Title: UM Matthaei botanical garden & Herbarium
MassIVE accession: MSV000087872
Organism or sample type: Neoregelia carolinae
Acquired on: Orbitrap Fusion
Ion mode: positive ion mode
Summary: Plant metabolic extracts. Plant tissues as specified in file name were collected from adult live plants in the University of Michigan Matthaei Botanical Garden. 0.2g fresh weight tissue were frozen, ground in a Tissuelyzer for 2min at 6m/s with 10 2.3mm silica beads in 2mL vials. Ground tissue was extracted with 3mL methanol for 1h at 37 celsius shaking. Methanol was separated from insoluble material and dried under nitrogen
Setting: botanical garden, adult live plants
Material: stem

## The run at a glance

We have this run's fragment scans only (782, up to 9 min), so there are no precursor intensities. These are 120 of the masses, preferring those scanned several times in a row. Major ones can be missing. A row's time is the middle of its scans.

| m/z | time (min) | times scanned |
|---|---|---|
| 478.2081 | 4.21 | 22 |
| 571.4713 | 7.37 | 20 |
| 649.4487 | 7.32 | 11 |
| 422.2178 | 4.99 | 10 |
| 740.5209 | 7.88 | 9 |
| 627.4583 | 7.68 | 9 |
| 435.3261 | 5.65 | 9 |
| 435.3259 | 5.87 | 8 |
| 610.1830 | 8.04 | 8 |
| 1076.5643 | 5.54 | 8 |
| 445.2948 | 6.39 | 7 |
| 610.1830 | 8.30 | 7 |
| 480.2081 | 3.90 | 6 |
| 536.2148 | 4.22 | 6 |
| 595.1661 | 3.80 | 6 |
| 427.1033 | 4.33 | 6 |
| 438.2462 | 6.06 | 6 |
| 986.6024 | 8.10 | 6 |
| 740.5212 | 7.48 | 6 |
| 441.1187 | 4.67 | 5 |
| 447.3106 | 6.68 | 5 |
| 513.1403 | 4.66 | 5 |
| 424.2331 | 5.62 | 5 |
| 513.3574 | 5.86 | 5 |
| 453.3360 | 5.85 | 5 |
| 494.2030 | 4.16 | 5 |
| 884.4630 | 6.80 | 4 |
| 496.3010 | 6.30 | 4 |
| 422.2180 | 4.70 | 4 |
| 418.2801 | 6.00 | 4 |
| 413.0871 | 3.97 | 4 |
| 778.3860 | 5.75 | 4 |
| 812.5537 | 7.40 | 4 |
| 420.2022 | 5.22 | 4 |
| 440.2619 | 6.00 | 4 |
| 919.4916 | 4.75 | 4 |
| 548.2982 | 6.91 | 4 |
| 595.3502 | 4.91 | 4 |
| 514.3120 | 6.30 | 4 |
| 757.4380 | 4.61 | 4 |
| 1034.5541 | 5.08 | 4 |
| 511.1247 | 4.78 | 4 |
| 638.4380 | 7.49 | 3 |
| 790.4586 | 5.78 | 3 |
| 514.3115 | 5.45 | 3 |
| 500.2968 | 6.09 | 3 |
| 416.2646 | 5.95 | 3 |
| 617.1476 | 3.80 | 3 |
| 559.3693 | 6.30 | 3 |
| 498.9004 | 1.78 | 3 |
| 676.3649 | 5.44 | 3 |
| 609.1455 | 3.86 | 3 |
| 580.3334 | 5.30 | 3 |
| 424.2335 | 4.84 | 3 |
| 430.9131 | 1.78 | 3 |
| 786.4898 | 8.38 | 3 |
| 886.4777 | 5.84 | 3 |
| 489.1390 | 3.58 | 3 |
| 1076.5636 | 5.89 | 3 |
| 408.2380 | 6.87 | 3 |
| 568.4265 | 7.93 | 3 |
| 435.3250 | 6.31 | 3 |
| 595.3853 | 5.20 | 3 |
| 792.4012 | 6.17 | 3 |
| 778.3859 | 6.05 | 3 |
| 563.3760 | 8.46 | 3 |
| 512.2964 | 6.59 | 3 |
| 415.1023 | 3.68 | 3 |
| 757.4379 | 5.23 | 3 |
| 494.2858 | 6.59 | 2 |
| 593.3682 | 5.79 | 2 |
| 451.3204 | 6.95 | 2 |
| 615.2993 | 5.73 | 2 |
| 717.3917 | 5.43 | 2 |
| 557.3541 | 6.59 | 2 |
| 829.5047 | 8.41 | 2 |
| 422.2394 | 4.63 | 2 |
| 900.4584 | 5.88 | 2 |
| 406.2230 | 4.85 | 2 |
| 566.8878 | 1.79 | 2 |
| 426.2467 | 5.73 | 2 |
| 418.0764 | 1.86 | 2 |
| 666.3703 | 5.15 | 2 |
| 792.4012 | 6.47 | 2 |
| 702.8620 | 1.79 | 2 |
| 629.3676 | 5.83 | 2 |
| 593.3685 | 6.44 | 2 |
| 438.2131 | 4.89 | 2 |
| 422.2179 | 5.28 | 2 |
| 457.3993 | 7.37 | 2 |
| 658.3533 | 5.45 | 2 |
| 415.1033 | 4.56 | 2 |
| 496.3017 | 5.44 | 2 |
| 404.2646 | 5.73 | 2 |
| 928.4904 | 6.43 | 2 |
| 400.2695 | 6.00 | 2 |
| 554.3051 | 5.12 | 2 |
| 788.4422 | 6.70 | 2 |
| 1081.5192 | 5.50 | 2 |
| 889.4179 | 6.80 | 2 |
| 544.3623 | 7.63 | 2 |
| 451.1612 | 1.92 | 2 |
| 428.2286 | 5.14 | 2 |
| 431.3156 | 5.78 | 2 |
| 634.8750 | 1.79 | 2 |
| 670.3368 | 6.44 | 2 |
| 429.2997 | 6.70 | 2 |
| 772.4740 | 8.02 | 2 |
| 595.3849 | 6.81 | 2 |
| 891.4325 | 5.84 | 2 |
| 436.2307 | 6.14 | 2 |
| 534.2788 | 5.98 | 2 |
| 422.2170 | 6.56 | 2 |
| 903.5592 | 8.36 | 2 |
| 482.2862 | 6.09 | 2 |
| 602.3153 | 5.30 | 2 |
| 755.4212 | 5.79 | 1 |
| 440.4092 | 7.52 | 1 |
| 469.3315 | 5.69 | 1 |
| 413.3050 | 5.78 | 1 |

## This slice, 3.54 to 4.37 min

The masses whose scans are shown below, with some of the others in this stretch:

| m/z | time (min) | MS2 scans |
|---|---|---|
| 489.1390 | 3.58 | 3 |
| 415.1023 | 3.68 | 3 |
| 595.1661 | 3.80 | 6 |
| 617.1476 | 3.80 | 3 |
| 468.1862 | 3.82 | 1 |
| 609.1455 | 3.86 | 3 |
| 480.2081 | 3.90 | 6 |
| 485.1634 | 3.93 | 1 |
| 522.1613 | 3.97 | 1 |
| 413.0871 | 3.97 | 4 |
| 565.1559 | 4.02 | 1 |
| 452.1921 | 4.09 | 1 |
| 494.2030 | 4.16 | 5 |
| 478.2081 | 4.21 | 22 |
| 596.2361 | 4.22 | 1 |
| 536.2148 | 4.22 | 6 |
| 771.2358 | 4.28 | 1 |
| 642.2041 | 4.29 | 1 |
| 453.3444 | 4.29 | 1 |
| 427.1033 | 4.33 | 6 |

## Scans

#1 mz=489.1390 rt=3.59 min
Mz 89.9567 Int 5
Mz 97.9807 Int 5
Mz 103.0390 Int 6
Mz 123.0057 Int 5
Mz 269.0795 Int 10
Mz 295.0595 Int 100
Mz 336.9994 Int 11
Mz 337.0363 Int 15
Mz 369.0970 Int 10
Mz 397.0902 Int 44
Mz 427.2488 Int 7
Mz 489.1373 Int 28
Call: Ion C24H25O11+, likely [M+H]+ of C24H24O11; structure open.
Peak assignments:
  489.1373: precursor
  397.0902: C21H17O8+
  369.0970: C20H17O7+
  295.0595: C17H11O5+
  103.0390: C4H7O3+

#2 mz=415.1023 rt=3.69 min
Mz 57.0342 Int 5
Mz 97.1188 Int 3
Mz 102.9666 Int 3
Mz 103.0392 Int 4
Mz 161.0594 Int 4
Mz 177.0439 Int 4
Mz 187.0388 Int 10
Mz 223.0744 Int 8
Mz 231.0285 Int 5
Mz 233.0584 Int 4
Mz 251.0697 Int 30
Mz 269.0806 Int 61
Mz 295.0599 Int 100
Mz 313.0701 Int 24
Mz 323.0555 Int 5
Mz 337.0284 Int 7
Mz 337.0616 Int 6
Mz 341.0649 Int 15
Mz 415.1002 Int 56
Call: Composition C21H19O9+; not identified further.
Peak assignments:
  415.1002: precursor
  341.0649: C18H13O7+
  323.0555: C18H11O6+
  313.0701: C17H13O6+
  295.0599: C17H11O5+
  269.0806: C16H13O4+
  251.0697: C16H11O3+
  231.0285: C12H7O5+
  223.0744: C15H11O2+
  187.0388: C11H7O3+
  103.0392: C4H7O3+
  57.0342: C3H5O+

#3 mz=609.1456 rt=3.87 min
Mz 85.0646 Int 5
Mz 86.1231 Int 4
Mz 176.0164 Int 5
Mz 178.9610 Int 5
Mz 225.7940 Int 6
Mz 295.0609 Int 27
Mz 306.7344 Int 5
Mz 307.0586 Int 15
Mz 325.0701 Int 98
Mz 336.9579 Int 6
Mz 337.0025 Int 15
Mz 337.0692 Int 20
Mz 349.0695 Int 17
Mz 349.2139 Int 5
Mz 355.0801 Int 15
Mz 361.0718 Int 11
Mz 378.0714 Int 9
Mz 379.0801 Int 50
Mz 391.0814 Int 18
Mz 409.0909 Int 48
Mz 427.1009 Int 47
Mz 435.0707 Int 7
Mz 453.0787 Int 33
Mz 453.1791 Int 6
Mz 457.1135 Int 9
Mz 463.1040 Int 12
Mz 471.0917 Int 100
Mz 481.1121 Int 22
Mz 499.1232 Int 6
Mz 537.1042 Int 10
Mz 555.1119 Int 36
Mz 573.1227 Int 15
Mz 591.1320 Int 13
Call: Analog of 5,7-dihydroxy-3-(4-hydroxyphenyl)-6,8-bis[3,4,5-trihydroxy-6-(hydroxymethyl)oxan-2-yl]chromen-4-one (O=c1c(-c2ccc(O)cc2)coc2c(C3OC(CO)C(O)C(O)C3O)c(O)c(C3OC(CO)C(O)C(O)C3O)c(O)c12); mass difference +13.9793, +O -H2. So [M+H]+ of C27H28O16. Treat the relationship as a lead only.
Peak assignments:
  591.1320: C27H27O15+
  573.1227: C27H25O14+
  555.1119: C27H23O13+
  537.1042: C27H21O12+
  499.1232: C25H23O11+
  481.1121: C25H21O10+
  471.0917: C23H19O11+
  463.1040: C25H19O9+
  457.1135: C23H21O10+
  427.1009: C22H19O9+
  409.0909: C22H17O8+
  379.0801: C21H15O7+
  355.0801: C19H15O7+
  349.0695: C20H13O6+
  325.0701: C18H13O6+
  295.0609: C17H11O5+

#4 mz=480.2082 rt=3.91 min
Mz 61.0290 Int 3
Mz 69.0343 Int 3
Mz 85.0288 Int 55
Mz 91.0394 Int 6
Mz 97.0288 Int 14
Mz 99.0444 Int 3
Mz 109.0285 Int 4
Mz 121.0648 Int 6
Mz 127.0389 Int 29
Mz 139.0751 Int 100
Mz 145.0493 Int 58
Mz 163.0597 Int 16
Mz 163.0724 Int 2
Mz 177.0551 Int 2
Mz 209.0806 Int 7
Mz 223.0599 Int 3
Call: Ion C20H34NO12+, likely [M+NH4]+ of C20H30O12; structure open.
Peak assignments:
  209.0806: C11H13O4+
  163.0597: C6H11O5+
  145.0493: C6H9O4+
  139.0751: C8H11O2+
  127.0389: C6H7O3+
  121.0648: C8H9O+
  109.0285: C6H5O2+
  97.0288: C5H5O2+
  91.0394: C3H7O3+
  85.0288: C4H5O2+
Possible structures for C20H30O12 [M+NH4]+ (probability):
  COc1cc(C)ccc1OC1OC(COC2OC(CO)C(O)C(O)C2O)C(O)C(O)C1O (in silico) (16%)
  Cc1cc(OC2OC(CO)C(O)C(O)C2O)c(OC2OC(CO)C(O)C(O)C2O)cc1C (3%)
  something else (81%)

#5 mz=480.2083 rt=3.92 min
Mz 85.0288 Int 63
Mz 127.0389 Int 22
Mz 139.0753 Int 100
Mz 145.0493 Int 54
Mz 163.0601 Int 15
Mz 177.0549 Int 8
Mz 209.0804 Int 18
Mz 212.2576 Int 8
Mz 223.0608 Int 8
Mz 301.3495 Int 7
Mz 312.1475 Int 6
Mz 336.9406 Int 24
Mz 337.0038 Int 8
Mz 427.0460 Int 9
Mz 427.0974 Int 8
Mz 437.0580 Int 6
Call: Ion C20H34NO12+, likely [M+NH4]+ of C20H30O12; structure open.
Peak assignments:
  223.0608: C11H11O5+
  209.0804: C11H13O4+
  177.0549: C10H9O3+
  163.0601: C6H11O5+
  145.0493: C6H9O4+
  139.0753: C8H11O2+
  127.0389: C6H7O3+
  85.0288: C4H5O2+
Possible structures for C20H30O12 [M+NH4]+ (probability):
  COc1cc(C)ccc1OC1OC(COC2OC(CO)C(O)C(O)C2O)C(O)C(O)C1O (in silico) (16%)
  Cc1cc(OC2OC(CO)C(O)C(O)C2O)c(OC2OC(CO)C(O)C(O)C2O)cc1C (3%)
  something else (81%)

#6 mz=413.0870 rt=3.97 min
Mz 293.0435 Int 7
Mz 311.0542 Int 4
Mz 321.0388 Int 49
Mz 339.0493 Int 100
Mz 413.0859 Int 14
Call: Composition C21H17O9+; not identified further.
Peak assignments:
  413.0859: precursor
  339.0493: C18H11O7+
  293.0435: C17H9O5+

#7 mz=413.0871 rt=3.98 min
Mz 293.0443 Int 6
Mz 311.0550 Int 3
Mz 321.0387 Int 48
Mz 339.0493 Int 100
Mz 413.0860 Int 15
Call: Composition C21H17O9+; not identified further.
Peak assignments:
  413.0860: precursor
  339.0493: C18H11O7+
  293.0443: C17H9O5+

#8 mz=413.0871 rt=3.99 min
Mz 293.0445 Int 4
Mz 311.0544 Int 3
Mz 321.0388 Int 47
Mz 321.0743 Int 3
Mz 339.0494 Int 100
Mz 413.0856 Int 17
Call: Composition C21H17O9+; not identified further.
Peak assignments:
  413.0856: precursor
  339.0494: C18H11O7+

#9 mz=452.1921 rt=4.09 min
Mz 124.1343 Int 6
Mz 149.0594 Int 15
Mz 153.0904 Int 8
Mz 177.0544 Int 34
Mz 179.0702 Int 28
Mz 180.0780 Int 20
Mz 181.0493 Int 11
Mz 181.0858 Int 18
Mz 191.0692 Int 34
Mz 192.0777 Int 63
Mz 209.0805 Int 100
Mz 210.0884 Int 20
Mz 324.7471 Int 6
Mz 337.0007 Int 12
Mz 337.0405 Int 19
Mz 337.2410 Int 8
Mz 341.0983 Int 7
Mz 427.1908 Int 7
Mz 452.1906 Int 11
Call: Ion C22H30NO9+, likely [M+NH4]+ of C22H26O9; structure open.
Peak assignments:
  452.1906: precursor
  210.0884: C11H14O4+•
  209.0805: C11H13O4+
  192.0777: C11H12O3+•
  181.0858: C10H13O3+
  181.0493: C9H9O4+
  180.0780: C10H12O3+•
  179.0702: C10H11O3+
  177.0544: C10H9O3+
  153.0904: C9H13O2+
  149.0594: C9H9O2+

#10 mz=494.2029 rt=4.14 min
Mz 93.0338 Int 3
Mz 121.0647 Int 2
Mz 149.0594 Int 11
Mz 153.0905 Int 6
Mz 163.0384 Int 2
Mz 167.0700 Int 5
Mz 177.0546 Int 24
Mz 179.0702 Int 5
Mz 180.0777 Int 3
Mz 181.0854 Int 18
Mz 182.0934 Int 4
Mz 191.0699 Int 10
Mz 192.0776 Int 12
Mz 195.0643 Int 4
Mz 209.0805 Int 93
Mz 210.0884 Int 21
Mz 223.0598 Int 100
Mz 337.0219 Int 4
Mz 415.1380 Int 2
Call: Ion C24H32NO10+, likely [M+NH4]+ of C24H28O10; structure open.
Peak assignments:
  223.0598: C11H11O5+
  210.0884: C11H14O4+•
  209.0805: C11H13O4+
  192.0776: C11H12O3+•
  191.0699: C11H11O3+
  181.0854: C10H13O3+
  179.0702: C10H11O3+
  177.0546: C10H9O3+
  167.0700: C9H11O3+
  153.0905: C9H13O2+
  149.0594: C9H9O2+
Possible structures for C24H28O10 [M+NH4]+ (probability):
  COc1cc(C(=O)C(COC(C)=O)Oc2c(OC)cc(C)cc2OC)cc(OC)c1OC(C)=O (8%)
  COc1cc(C(OC(C)=O)C(C)Oc2c(OC)cc(C=CC(=O)O)cc2OC)cc(OC)c1O (in silico) (4%)
  something else (88%)

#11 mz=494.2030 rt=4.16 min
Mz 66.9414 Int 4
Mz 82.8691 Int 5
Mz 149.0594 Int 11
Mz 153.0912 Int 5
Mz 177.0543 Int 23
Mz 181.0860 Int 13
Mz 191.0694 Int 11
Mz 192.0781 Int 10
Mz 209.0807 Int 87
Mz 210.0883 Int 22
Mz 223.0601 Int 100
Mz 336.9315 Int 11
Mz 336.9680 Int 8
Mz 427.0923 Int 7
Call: Ion C24H32NO10+, likely [M+NH4]+ of C24H28O10; structure open.
Peak assignments:
  223.0601: C11H11O5+
  210.0883: C11H14O4+•
  209.0807: C11H13O4+
  192.0781: C11H12O3+•
  181.0860: C10H13O3+
  177.0543: C10H9O3+
  153.0912: C9H13O2+
  149.0594: C9H9O2+
Possible structures for C24H28O10 [M+NH4]+ (probability):
  COc1cc(C(=O)C(COC(C)=O)Oc2c(OC)cc(C)cc2OC)cc(OC)c1OC(C)=O (8%)
  COc1cc(C(OC(C)=O)C(C)Oc2c(OC)cc(C=CC(=O)O)cc2OC)cc(OC)c1O (in silico) (4%)
  something else (88%)

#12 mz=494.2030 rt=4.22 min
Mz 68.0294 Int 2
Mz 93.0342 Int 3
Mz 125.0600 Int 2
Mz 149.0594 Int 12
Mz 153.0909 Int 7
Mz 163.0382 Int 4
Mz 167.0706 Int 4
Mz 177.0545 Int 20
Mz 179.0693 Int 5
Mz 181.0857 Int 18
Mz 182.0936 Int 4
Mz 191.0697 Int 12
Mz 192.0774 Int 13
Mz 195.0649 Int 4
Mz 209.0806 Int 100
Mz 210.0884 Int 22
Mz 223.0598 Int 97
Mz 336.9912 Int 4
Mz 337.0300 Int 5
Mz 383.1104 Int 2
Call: Ion C24H32NO10+, likely [M+NH4]+ of C24H28O10; structure open.
Peak assignments:
  223.0598: C11H11O5+
  210.0884: C11H14O4+•
  209.0806: C11H13O4+
  192.0774: C11H12O3+•
  191.0697: C11H11O3+
  181.0857: C10H13O3+
  177.0545: C10H9O3+
  167.0706: C9H11O3+
  163.0382: C9H7O3+
  153.0909: C9H13O2+
  149.0594: C9H9O2+
Possible structures for C24H28O10 [M+NH4]+ (probability):
  COc1cc(C(=O)C(COC(C)=O)Oc2c(OC)cc(C)cc2OC)cc(OC)c1OC(C)=O (8%)
  COc1cc(C(OC(C)=O)C(C)Oc2c(OC)cc(C=CC(=O)O)cc2OC)cc(OC)c1O (in silico) (4%)
  something else (88%)

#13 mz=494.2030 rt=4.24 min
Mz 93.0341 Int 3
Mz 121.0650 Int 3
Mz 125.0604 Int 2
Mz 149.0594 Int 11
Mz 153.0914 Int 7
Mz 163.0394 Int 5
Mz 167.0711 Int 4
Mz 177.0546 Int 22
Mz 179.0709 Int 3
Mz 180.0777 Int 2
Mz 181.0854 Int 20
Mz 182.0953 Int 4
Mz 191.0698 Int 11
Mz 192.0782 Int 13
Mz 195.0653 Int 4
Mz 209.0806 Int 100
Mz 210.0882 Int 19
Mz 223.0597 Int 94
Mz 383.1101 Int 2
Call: Ion C24H32NO10+, likely [M+NH4]+ of C24H28O10; structure open.
Peak assignments:
  223.0597: C11H11O5+
  210.0882: C11H14O4+•
  209.0806: C11H13O4+
  195.0653: C10H11O4+
  192.0782: C11H12O3+•
  191.0698: C11H11O3+
  181.0854: C10H13O3+
  177.0546: C10H9O3+
  163.0394: C9H7O3+
  153.0914: C9H13O2+
  149.0594: C9H9O2+
Possible structures for C24H28O10 [M+NH4]+ (probability):
  COc1cc(C(=O)C(COC(C)=O)Oc2c(OC)cc(C)cc2OC)cc(OC)c1OC(C)=O (8%)
  COc1cc(C(OC(C)=O)C(C)Oc2c(OC)cc(C=CC(=O)O)cc2OC)cc(OC)c1O (in silico) (4%)
  something else (88%)

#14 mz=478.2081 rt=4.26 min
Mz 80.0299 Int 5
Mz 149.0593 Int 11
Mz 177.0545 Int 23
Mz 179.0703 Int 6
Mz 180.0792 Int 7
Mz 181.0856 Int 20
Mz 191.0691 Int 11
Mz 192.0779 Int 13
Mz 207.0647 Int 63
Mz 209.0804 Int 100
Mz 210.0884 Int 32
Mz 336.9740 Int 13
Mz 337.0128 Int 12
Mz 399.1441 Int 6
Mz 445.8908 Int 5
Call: Ion formula probably C24H32NO9+.
Peak assignments:
  399.1441: C22H23O7+
  210.0884: C11H14O4+•
  209.0804: C11H13O4+
  207.0647: C11H11O4+
  192.0779: C11H12O3+•
  181.0856: C10H13O3+
  179.0703: C10H11O3+
  177.0545: C10H9O3+
  149.0593: C9H9O2+

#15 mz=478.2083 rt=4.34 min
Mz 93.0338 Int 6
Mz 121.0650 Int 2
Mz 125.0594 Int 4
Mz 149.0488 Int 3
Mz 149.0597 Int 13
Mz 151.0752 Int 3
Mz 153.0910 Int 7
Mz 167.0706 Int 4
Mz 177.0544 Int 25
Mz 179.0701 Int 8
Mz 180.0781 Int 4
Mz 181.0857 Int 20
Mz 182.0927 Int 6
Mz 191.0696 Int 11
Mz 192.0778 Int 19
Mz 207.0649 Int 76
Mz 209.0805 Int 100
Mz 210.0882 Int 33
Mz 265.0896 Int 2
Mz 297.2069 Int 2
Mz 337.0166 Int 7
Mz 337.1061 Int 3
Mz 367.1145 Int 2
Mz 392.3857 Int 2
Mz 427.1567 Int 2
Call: Ion formula probably C24H32NO9+.
Peak assignments:
  210.0882: C11H14O4+•
  209.0805: C11H13O4+
  207.0649: C11H11O4+
  192.0778: C11H12O3+•
  191.0696: C11H11O3+
  181.0857: C10H13O3+
  179.0701: C10H11O3+
  177.0544: C10H9O3+
  153.0910: C9H13O2+
  149.0597: C9H9O2+
  125.0594: C7H9O2+
  93.0338: C6H5O+

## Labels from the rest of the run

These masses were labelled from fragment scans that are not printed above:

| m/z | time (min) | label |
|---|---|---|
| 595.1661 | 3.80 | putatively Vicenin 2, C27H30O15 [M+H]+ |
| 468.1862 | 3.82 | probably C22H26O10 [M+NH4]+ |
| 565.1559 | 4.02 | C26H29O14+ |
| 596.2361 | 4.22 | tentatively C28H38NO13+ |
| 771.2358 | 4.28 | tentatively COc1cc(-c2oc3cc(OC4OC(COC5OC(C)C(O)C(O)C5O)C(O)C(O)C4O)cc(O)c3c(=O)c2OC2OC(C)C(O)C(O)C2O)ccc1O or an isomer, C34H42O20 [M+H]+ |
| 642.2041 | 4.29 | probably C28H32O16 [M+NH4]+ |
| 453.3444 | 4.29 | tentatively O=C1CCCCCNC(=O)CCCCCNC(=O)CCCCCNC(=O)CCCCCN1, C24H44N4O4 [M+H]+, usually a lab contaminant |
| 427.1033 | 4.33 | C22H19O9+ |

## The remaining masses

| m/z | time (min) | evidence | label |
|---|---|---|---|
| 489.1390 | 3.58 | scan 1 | probably C24H24O11 [M+H]+ |
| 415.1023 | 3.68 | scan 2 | C21H19O9+ |
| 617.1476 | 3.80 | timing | probably [M+Na]+ of the molecule that gives 595.1661 (putatively Vicenin 2) |
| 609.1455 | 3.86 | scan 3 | probably C27H28O16 [M+H]+ |
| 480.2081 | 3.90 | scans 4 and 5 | probably C20H30O12 [M+NH4]+ |
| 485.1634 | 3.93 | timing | probably [M+Na]+ of the molecule that gives 480.2081 (C20H30O12) |
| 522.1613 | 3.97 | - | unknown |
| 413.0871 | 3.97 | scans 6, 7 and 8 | C21H17O9+ |
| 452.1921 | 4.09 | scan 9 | probably C22H26O9 [M+NH4]+ |
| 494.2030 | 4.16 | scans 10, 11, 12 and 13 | probably C24H28O10 [M+NH4]+ |
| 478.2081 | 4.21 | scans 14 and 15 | tentatively C24H32NO9+ |
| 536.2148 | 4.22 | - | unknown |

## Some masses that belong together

- At 3.80 min, 2 masses probably come from one molecule, putatively Vicenin 2 (C27H30O15): 595.1661 [M+H]+ and 617.1476 [M+Na]+.
- At 3.90 min, 2 masses probably come from one molecule, C20H30O12: 480.2081 [M+NH4]+ and 485.1634 [M+Na]+.